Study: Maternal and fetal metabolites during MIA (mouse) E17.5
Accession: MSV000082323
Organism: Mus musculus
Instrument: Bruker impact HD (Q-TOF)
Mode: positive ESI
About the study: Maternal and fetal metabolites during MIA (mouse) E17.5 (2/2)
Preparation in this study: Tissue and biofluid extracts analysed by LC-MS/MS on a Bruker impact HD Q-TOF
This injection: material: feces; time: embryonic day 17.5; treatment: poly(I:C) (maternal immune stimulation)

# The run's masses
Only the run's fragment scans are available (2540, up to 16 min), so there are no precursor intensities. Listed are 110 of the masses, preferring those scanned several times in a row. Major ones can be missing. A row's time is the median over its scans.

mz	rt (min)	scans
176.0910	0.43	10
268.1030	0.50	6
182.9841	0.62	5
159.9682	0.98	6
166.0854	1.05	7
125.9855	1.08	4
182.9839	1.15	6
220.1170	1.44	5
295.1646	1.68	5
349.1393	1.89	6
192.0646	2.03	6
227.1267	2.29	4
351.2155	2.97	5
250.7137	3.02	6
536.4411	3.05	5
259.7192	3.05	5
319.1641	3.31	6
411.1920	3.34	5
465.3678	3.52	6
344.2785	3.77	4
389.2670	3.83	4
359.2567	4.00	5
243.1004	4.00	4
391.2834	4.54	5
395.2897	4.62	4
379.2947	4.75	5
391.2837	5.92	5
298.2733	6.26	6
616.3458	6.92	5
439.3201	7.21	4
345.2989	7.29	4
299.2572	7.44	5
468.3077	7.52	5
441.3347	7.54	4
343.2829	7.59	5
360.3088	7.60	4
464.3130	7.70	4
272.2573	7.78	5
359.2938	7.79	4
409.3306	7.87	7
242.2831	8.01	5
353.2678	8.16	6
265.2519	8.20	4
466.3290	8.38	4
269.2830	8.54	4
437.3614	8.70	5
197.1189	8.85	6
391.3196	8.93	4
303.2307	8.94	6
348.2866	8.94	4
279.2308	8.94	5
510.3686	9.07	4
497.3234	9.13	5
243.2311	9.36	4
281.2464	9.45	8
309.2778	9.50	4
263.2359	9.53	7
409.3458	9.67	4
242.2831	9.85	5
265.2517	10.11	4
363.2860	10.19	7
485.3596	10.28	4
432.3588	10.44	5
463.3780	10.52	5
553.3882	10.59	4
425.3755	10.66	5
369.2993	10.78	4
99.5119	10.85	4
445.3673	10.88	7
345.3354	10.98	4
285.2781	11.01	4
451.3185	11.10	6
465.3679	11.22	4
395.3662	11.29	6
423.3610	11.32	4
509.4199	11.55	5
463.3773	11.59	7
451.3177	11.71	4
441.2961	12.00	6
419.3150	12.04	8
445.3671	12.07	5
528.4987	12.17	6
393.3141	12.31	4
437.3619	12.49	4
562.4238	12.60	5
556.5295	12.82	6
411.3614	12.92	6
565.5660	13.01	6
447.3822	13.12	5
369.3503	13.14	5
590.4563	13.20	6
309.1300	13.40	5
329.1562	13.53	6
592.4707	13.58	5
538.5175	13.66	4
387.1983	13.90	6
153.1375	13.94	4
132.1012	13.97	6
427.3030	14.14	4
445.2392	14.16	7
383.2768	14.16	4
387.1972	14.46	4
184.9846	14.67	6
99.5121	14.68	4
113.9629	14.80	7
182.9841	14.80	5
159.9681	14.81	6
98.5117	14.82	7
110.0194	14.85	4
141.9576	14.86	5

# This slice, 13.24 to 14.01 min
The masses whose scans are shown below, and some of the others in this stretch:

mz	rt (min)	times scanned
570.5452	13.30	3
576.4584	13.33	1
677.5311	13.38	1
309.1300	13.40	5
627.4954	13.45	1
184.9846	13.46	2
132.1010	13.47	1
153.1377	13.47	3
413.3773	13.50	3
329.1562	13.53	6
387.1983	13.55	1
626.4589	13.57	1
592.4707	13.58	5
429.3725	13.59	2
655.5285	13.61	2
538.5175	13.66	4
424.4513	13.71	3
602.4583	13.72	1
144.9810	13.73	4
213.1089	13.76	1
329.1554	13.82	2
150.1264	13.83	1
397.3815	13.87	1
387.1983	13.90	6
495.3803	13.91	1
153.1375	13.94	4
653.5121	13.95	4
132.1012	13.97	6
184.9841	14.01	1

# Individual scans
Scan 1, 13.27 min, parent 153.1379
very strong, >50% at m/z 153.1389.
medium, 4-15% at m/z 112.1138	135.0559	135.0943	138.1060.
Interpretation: Best ion formula, uncertain: C9H17N2+.

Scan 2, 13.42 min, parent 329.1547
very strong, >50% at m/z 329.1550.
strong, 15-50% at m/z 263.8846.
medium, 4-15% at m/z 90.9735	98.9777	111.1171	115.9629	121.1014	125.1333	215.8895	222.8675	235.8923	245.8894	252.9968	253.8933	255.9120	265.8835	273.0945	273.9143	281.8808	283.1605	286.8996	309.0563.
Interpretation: Fragments with one fitting formula: 121.1014 C9H13+, 111.1171 C8H15+. No formula scored well. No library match.

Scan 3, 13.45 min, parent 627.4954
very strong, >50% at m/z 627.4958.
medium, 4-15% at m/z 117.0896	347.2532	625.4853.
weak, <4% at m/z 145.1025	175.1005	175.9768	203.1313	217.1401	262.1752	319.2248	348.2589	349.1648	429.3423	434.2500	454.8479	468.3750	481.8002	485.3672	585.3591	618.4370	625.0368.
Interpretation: Best ion formula, uncertain: C40H67O5+.

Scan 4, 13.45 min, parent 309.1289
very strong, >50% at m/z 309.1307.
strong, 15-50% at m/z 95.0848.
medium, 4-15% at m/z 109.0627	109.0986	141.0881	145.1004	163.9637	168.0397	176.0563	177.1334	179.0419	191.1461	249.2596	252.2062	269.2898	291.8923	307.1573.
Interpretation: Fragments with one fitting formula: 145.1004 C11H13+, 95.0848 C7H11+. No formula scored well. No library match.

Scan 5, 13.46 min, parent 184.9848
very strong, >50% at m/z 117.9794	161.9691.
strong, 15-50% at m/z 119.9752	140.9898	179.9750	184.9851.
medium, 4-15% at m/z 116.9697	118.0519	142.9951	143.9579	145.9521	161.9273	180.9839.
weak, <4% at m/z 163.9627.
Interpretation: Likely inorganic or metal-containing ion. (p = 0.80)

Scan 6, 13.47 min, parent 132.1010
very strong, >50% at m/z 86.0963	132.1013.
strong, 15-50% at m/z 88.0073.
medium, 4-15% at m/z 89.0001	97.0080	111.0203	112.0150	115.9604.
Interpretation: C6H14NO2+; most likely C6H13NO2 as [M+H]+. No structure assigned. (p = 0.98). Likely class: Carboxylic acids and derivatives.
Peaks: m/z 132.1013 precursor; m/z 86.0963 C5H12N+ (CH2O2 lost)
Structure candidates for C6H13NO2 [M+H]+, most likely first: Leucine, CC(C)CC(N)C(=O)O: 7%; Isoleucine, CCC(C)C(N)C(=O)O: 6%; Norleucine, CCCCC(N)C(=O)O: 4%; other: 83%

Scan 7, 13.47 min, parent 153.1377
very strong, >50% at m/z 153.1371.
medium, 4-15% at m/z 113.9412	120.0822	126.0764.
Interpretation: Best ion formula, uncertain: C9H17N2+.

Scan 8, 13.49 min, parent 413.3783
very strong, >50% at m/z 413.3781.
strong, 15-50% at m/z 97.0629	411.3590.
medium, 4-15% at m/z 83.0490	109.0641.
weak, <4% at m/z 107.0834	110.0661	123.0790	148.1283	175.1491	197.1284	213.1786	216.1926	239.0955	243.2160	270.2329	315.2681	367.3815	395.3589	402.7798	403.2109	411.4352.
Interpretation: The ion is C29H49O+. This scan alone may not settle the call.

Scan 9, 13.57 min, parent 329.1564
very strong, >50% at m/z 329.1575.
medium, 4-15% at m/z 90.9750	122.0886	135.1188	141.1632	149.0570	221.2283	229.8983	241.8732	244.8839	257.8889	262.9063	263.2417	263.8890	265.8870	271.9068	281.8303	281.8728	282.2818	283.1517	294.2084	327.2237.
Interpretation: Losses from the precursor: CH2O2 to 283.1517. Fragments with one fitting formula: 141.1632 C10H21+. No formula scored well. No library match.

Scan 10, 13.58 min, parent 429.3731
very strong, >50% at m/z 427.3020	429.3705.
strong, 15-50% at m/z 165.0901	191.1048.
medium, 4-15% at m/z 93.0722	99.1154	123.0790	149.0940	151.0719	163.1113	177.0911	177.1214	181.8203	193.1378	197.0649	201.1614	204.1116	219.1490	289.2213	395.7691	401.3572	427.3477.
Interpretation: The ion is C29H49O2+. This scan alone may not settle the call.

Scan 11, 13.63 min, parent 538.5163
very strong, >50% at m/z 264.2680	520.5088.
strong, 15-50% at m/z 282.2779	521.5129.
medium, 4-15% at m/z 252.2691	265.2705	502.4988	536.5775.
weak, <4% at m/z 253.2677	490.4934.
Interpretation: Lipid: Cer 18:1;O2/16:0 (C34H67NO3, [M+H]+). Double-bond positions are not determined.
Peaks: m/z 520.5088 C34H66NO2+ (H2O lost); m/z 502.4988 C34H64NO+ (2 H2O lost); m/z 282.2779 C18H36NO+; m/z 264.2680 C18H34N+

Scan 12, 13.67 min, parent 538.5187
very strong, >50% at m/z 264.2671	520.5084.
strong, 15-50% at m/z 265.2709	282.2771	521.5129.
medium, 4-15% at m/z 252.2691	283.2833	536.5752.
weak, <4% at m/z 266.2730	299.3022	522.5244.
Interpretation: Cer 18:1;O2/16:0, C34H67NO3, [M+H]+; ceramide by its class-specific fragments. Double-bond positions are not determined.
Peaks: m/z 520.5084 C34H66NO2+ (H2O lost); m/z 282.2771 C18H36NO+; m/z 264.2671 C18H34N+

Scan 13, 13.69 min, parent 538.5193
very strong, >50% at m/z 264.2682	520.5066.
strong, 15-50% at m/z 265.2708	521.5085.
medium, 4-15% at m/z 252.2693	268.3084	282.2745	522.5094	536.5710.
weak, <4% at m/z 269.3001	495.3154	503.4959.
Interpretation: Losses from the precursor: H2O to 520.5066. Ranked ion formulas (unconfirmed): C34H68NO3+, score 0.92. Top candidate: [M+H]+ of C34H67NO3. Assuming C34H68NO3+: fragments: 520.5066 C34H66NO2+, 264.2682 C18H34N+. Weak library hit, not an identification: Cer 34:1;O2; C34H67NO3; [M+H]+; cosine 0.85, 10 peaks.

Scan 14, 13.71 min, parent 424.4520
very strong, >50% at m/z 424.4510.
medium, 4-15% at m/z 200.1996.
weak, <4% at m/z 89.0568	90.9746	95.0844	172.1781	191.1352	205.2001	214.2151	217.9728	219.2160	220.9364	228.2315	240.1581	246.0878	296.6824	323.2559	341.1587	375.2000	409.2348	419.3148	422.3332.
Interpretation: Fragments with one fitting formula: 95.0844 C7H11+. Ranked ion formulas (unconfirmed): C28H58NO+, score 0.10. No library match.

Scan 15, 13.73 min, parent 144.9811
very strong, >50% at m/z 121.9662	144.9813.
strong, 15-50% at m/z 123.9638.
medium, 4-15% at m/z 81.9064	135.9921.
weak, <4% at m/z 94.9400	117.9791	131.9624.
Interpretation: Likely inorganic or metal-containing ion. (p = 0.80)

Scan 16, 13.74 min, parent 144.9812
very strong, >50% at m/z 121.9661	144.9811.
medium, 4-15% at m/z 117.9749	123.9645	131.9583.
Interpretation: Likely inorganic or metal-containing ion. (p = 0.80)

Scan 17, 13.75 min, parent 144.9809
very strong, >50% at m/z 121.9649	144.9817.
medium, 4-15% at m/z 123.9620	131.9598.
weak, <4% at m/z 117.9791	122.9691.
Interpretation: Likely inorganic or metal-containing ion. (p = 0.80)

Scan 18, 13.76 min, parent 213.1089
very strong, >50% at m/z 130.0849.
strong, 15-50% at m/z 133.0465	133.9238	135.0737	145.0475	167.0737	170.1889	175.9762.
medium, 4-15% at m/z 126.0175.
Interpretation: No formula scored well. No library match.

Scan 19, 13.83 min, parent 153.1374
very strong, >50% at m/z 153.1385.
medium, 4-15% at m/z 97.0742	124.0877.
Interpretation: Best ion formula, uncertain: C9H17N2+. This scan alone may not settle the call.

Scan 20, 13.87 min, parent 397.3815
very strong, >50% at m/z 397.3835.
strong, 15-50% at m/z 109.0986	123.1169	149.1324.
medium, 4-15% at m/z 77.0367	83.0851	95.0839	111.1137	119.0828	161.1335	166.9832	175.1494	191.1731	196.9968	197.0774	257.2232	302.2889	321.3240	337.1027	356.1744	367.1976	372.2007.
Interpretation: Best ion formula, uncertain: C29H49+.

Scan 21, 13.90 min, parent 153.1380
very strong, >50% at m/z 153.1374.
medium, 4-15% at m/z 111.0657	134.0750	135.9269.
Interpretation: Best ion formula, uncertain: C9H17N2+.

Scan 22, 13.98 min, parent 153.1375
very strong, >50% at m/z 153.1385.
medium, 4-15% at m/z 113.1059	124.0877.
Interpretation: Best ion formula, uncertain: C9H17N2+. This scan alone may not settle the call. (p = 0.76).
Peaks: m/z 153.1385 precursor; m/z 113.1059 C6H13N2+ (C3H4 lost)

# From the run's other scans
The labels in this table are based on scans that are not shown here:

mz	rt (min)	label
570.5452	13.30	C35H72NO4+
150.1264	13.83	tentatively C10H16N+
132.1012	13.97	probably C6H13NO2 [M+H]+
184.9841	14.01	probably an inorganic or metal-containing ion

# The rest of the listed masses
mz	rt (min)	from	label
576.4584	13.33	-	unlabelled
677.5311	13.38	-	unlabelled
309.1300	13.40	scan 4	unlabelled
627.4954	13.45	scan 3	tentatively C40H67O5+
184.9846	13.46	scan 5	probably an inorganic or metal-containing ion
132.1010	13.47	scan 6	probably C6H13NO2 [M+H]+
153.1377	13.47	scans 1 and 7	tentatively C9H17N2+
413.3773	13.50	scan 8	probably C29H49O+
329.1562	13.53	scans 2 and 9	unlabelled
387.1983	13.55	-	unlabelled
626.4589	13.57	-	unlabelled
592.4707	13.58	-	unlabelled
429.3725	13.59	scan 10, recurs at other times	probably C29H49O2+ (perhaps background, or a peak's tail)
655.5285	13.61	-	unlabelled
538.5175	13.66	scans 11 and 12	Cer 18:1;O2/16:0, C34H67NO3 [M+H]+
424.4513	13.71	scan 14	unlabelled
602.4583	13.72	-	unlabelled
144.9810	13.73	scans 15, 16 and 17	probably an inorganic or metal-containing ion
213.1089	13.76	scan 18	unlabelled
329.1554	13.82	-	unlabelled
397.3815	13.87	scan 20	tentatively C29H49+
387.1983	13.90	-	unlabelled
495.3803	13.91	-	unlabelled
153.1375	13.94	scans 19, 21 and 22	tentatively C9H17N2+
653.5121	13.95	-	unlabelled